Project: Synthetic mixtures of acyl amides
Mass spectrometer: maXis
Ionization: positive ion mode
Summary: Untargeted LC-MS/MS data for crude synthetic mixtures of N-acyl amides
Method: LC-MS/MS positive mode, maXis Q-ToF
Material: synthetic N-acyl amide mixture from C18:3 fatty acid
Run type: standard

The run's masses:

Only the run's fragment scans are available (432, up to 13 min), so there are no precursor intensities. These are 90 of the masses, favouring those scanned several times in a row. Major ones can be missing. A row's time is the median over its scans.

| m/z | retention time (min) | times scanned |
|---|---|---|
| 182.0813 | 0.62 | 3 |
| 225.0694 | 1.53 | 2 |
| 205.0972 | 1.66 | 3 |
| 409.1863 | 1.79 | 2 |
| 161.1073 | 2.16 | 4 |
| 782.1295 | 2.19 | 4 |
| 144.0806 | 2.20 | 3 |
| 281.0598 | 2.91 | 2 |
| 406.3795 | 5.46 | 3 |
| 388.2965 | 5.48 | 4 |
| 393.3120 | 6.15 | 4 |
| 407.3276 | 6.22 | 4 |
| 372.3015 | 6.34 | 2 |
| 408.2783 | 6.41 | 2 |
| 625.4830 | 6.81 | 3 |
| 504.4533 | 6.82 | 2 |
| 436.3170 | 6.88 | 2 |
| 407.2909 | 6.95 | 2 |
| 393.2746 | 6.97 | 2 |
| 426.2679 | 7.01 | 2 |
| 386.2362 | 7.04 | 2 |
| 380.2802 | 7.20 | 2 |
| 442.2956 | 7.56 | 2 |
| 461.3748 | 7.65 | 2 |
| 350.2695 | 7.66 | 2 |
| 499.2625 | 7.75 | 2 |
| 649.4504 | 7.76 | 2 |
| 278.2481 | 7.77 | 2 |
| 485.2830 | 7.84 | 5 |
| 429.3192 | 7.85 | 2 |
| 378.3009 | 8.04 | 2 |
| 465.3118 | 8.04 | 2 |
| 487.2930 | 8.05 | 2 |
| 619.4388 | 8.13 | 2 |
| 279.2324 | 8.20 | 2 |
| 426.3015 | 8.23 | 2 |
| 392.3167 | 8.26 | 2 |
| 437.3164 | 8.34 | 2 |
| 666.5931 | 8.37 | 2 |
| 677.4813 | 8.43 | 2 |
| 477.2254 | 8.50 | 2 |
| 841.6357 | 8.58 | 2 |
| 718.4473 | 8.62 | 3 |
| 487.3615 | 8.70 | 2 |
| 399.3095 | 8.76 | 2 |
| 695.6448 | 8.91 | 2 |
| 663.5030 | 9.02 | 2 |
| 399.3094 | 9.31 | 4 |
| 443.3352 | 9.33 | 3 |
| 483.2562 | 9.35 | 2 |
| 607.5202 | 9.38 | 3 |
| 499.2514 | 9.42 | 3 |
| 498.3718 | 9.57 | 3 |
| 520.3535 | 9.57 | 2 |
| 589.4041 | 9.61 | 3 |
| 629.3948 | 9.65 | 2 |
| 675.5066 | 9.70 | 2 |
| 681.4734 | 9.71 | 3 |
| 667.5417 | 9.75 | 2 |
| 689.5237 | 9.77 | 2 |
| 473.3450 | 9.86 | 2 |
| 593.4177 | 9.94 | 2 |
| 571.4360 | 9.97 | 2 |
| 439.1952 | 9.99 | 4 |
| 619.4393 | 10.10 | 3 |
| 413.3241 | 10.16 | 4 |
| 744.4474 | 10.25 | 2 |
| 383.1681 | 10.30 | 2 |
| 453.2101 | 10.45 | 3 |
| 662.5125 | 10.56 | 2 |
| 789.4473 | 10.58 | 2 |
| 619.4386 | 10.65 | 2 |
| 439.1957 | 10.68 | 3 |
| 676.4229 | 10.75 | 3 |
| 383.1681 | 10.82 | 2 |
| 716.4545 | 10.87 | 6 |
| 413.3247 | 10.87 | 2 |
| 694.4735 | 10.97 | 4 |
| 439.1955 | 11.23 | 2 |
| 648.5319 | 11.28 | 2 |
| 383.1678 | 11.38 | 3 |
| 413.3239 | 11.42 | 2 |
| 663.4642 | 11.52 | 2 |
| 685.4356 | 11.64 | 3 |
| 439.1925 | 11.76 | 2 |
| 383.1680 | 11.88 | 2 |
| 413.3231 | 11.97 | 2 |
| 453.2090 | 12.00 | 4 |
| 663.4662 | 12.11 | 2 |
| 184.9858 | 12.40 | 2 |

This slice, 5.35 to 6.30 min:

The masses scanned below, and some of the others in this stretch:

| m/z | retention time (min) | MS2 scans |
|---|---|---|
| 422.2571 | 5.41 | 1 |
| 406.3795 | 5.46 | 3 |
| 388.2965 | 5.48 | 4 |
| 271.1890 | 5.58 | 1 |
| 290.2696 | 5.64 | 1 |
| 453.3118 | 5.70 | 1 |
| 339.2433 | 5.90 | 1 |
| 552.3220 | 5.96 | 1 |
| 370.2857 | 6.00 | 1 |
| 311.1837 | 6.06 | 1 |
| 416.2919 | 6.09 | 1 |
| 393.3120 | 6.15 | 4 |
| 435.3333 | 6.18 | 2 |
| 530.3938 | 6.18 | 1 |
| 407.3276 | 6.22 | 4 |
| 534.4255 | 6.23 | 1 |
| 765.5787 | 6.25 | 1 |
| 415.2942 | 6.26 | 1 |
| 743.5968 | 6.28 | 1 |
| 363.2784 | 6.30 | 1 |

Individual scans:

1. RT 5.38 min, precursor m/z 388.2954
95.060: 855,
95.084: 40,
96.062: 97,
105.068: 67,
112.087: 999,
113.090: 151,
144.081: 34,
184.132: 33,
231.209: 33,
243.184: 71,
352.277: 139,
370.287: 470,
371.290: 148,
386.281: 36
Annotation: Composition C23H38N3O2+; not identified further. Estimated probability 0.99.
Fragment ions:
- 95.060 C5H7N2+
- 112.087 C5H10N3+

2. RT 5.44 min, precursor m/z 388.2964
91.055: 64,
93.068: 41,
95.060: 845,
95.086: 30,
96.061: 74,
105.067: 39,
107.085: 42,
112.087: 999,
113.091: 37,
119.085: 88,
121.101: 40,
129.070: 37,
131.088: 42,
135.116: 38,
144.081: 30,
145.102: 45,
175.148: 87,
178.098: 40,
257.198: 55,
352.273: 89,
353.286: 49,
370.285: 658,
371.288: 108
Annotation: Composition C23H38N3O2+; not identified further. Estimated probability 0.99.
Fragment ions:
- 91.055 C7H7+
- 95.060 C5H7N2+
- 107.085 C8H11+
- 112.087 C5H10N3+
- 119.085 C9H11+
- 121.101 C9H13+
- 175.148 C13H19+
- 352.273 C23H34N3+ (2 H2O lost)
- 370.285 C23H36N3O+ (H2O lost)

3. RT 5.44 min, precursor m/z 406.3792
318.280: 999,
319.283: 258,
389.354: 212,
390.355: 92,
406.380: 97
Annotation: Likely formula C25H47N3O ([M+H]+, ion C25H48N3O+).

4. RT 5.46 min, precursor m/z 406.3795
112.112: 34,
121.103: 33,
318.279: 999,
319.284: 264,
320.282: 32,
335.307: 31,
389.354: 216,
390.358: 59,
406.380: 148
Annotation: Likely formula C25H47N3O ([M+H]+, ion C25H48N3O+). Estimated probability 0.98.
Fragment ions:
- 318.279 C21H36NO+ (C4H12N2 lost)
- 406.380 C25H48N3O+ (precursor)

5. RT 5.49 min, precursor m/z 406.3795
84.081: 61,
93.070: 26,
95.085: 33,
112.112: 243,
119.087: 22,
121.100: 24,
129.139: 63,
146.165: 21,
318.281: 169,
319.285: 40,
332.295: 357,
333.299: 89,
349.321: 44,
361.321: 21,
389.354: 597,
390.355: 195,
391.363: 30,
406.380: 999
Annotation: FA 18:3 amide of spermidine, C25H47N3O, [M+H]+ (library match). The chain is known only by its carbons and double bonds.
Fragment ions:
- 84.081 C5H10N+
- 93.070 C7H9+
- 95.085 C7H11+
- 112.112 C7H14N+
- 121.100 C9H13+
- 129.139 C7H17N2+
- 146.165 C7H20N3+
- 332.295 C22H38NO+ (C3H10N2 lost)
- 349.321 C22H41N2O+ (C3H7N lost)
- 361.321 C23H41N2O+ (C2H7N lost)
- 389.354 C25H45N2O+ (NH3 lost)
- 406.380 C25H48N3O+ (precursor)

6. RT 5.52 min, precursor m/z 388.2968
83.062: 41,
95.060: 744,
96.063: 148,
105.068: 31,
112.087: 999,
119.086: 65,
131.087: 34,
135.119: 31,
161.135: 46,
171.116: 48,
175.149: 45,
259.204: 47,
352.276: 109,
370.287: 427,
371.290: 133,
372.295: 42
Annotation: Mass differences fit 2 H2O to 352.276. Low-mass fragments fit 119.086 C9H11+, 112.087 C5H10N3+, 95.060 C5H7N2+. No formula scored well. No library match.

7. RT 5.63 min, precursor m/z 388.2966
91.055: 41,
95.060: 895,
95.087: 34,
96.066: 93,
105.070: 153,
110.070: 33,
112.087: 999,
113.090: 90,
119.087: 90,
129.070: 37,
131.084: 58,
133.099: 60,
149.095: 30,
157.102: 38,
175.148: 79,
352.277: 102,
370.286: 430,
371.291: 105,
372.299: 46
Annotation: Composition C23H38N3O2+; not identified further. Estimated probability 0.99.
Fragment ions:
- 91.055 C7H7+
- 95.060 C5H7N2+
- 105.070 C8H9+
- 112.087 C5H10N3+
- 175.148 C13H19+
- 370.286 C23H36N3O+ (H2O lost)

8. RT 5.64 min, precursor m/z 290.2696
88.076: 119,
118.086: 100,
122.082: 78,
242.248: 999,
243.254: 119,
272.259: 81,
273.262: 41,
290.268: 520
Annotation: Likely formula C16H35NO3 ([M+H]+, ion C16H36NO3+). Estimated probability 0.81. Class: Organonitrogen compounds.
Candidates for C16H35NO3 [M+H]+, with the chance of each:
- N,N-bis(2-hydroxyethyl)dodecan-1-amine oxide, CCCCCCCCCCCC[N+]([O-])(CCO)CCO, p=0.46
- none of these, p=0.54
Fragment ions:
- 88.076 C4H10NO+
- 118.086 C5H12NO2+
- 242.248 C15H32NO+ (CH4O2 lost)
- 272.259 C16H34NO2+ (H2O lost)
- 290.268 C16H36NO3+ (precursor)

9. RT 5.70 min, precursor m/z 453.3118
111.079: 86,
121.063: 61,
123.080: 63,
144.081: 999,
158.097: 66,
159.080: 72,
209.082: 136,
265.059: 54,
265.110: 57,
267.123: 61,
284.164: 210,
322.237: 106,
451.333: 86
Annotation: Tentative composition C28H41N2O3+. Estimated probability 0.66.
Fragment ions:
- 111.079 C7H11O+
- 123.080 C8H11O+
- 144.081 C10H10N+
- 158.097 C11H12N+
- 159.080 C11H11O+
- 209.082 C14H11NO+•
- 284.164 C18H22NO2+
- 322.237 C19H32NO3+

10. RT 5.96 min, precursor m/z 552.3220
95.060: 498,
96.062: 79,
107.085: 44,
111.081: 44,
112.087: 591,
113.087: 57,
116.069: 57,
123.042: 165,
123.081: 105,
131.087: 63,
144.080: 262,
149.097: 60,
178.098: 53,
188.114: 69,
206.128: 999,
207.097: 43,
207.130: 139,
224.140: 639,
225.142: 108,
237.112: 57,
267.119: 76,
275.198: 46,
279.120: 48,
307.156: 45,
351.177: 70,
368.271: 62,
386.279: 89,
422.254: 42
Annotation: Low-mass fragments fit 112.087 C5H10N3+, 95.060 C5H7N2+. No formula scored well. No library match.

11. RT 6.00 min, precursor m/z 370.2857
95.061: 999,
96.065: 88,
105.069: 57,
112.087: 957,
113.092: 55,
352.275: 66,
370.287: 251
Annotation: Likely formula C23H35N3O ([M+H]+, ion C23H36N3O+). Estimated probability 0.74.
Fragment ions:
- 95.061 C5H7N2+
- 105.069 C8H9+
- 112.087 C5H10N3+
- 352.275 C23H34N3+ (H2O lost)
- 370.287 C23H36N3O+ (precursor)

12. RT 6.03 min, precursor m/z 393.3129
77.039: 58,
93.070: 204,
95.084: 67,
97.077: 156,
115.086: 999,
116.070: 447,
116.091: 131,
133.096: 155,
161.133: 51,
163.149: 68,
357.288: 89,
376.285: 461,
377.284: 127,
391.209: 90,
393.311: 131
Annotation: A weak lead: FA 18:3 amide of ornithine, C23H40N2O3, [M+H]+. Estimated probability 0.57.
Fragment ions:
- 77.039 C6H5+
- 93.070 C7H9+
- 115.086 C5H11N2O+
- 116.070 C5H10NO2+
- 133.096 C5H13N2O2+
- 376.285 C23H38NO3+ (NH3 lost)
- 393.311 C23H41N2O3+ (precursor)

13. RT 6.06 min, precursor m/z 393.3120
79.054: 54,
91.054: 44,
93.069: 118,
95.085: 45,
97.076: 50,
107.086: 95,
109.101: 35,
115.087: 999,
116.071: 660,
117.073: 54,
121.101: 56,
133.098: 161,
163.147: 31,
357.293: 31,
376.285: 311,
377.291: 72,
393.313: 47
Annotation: C23H40N2O3, seen as [M+H]+: FA 18:3 amide of ornithine.
Fragment ions:
- 79.054 C6H7+
- 91.054 C7H7+
- 93.069 C7H9+
- 95.085 C7H11+
- 97.076 C5H9N2+
- 107.086 C8H11+
- 109.101 C8H13+
- 115.087 C5H11N2O+
- 116.071 C5H10NO2+
- 121.101 C9H13+
- 133.098 C5H13N2O2+
- 163.147 C12H19+
- 376.285 C23H38NO3+ (NH3 lost)
- 393.313 C23H41N2O3+ (precursor)

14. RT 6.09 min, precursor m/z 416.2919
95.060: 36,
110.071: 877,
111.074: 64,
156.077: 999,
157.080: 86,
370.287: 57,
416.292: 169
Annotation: Likely formula C24H37N3O3 ([M+H]+, ion C24H38N3O3+). Estimated probability 0.98.
Fragment ions:
- 110.071 C5H8N3+
- 156.077 C6H10N3O2+
- 416.292 C24H38N3O3+ (precursor)

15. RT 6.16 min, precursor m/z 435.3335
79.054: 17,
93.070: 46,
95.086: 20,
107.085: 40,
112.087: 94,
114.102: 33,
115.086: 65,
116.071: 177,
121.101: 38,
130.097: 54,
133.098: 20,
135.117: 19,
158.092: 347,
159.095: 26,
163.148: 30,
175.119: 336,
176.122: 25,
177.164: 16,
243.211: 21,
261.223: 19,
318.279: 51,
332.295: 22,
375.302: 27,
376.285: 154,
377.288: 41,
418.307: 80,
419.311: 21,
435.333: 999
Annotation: Likely formula C24H42N4O3 ([M+H]+, ion C24H43N4O3+). Estimated probability 0.97.
Fragment ions:
- 79.054 C6H7+
- 93.070 C7H9+
- 95.086 C7H11+
- 107.085 C8H11+
- 112.087 C5H10N3+
- 114.102 C5H12N3+
- 115.086 C5H11N2O+
- 116.071 C5H10NO2+
- 121.101 C9H13+
- 130.097 C5H12N3O+
- 135.117 C10H15+
- 158.092 C6H12N3O2+
- 163.148 C12H19+
- 175.119 C6H15N4O2+
- 177.164 C13H21+
- 243.211 C18H27+
- 318.279 C21H36NO+
- 332.295 C22H38NO+
- 376.285 C23H38NO3+ (CH5N3 lost)
- 418.307 C24H40N3O3+ (NH3 lost)
- 435.333 C24H43N4O3+ (precursor)

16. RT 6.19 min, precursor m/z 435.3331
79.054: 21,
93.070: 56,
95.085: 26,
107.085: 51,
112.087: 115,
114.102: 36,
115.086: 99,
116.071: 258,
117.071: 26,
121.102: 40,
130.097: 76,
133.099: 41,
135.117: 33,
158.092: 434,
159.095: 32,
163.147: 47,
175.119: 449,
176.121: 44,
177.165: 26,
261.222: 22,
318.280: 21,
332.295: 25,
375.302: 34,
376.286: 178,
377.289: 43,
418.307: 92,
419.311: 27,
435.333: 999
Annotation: Likely formula C24H42N4O3 ([M+H]+, ion C24H43N4O3+). Estimated probability 0.97.
Fragment ions:
- 79.054 C6H7+
- 93.070 C7H9+
- 95.085 C7H11+
- 107.085 C8H11+
- 112.087 C5H10N3+
- 114.102 C5H12N3+
- 115.086 C5H11N2O+
- 116.071 C5H10NO2+
- 121.102 C9H13+
- 130.097 C5H12N3O+
- 135.117 C10H15+
- 158.092 C6H12N3O2+
- 163.147 C12H19+
- 175.119 C6H15N4O2+
- 261.222 C18H29O+
- 318.280 C21H36NO+
- 332.295 C22H38NO+
- 418.307 C24H40N3O3+ (NH3 lost)
- 435.333 C24H43N4O3+ (precursor)

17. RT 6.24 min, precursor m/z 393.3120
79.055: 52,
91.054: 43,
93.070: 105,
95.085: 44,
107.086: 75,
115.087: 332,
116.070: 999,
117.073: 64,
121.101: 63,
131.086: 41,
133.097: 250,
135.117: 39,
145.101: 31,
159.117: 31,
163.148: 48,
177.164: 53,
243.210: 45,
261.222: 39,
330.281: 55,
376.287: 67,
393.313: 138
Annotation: C23H40N2O3, seen as [M+H]+: FA 18:3 amide of ornithine.
Fragment ions:
- 79.055 C6H7+
- 91.054 C7H7+
- 93.070 C7H9+
- 95.085 C7H11+
- 107.086 C8H11+
- 115.087 C5H11N2O+
- 116.070 C5H10NO2+
- 121.101 C9H13+
- 131.086 C10H11+
- 133.097 C5H13N2O2+
- 135.117 C10H15+
- 145.101 C11H13+
- 159.117 C12H15+
- 163.148 C12H19+
- 177.164 C13H21+
- 243.210 C18H27+
- 261.222 C18H29O+
- 393.313 C23H41N2O3+ (precursor)

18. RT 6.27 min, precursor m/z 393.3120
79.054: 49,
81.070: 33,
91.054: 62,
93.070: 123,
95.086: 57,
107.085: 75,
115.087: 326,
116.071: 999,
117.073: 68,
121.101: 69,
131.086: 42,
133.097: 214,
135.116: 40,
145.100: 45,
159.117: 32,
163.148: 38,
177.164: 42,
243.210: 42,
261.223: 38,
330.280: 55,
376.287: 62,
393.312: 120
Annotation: FA 18:3 amide of ornithine, C23H40N2O3, [M+H]+ (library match). Double-bond position and branching are not determined.
Fragment ions:
- 79.054 C6H7+
- 81.070 C6H9+
- 91.054 C7H7+
- 93.070 C7H9+
- 95.086 C7H11+
- 107.085 C8H11+
- 115.087 C5H11N2O+
- 116.071 C5H10NO2+
- 121.101 C9H13+
- 131.086 C10H11+
- 133.097 C5H13N2O2+
- 135.116 C10H15+
- 145.100 C11H13+
- 159.117 C12H15+
- 163.148 C12H19+
- 177.164 C13H21+
- 243.210 C18H27+
- 393.312 C23H41N2O3+ (precursor)

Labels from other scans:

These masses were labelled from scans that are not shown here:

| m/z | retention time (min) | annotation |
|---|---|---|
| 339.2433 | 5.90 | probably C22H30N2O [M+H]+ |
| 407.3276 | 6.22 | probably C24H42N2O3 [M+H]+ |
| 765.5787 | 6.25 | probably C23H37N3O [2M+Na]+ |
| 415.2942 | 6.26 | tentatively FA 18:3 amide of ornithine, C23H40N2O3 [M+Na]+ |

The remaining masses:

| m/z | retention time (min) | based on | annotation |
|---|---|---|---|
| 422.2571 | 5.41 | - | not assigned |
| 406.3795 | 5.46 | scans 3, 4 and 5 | putatively FA 18:3 amide of spermidine, C25H47N3O [M+H]+ |
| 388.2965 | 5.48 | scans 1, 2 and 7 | C23H38N3O2+ |
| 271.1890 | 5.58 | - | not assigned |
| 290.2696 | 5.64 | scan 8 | probably C16H35NO3 [M+H]+ |
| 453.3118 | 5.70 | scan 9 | tentatively C28H41N2O3+ |
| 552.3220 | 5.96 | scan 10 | not assigned |
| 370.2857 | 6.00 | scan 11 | probably C23H35N3O [M+H]+ |
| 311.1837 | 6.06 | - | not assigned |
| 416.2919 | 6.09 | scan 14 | probably C24H37N3O3 [M+H]+ |
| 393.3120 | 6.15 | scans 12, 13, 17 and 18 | putatively FA 18:3 amide of ornithine, C23H40N2O3 [M+H]+ |
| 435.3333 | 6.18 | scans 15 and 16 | probably C24H42N4O3 [M+H]+ |
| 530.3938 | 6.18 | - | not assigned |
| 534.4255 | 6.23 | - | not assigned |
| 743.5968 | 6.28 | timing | probably [2M+H]+ of the molecule that gives 765.5787 (C23H37N3O) |
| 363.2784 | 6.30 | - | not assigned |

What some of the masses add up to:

- At 6.25 min, 2 masses probably come from one molecule, C23H37N3O: 765.5787 [2M+Na]+ and 743.5968 [2M+H]+.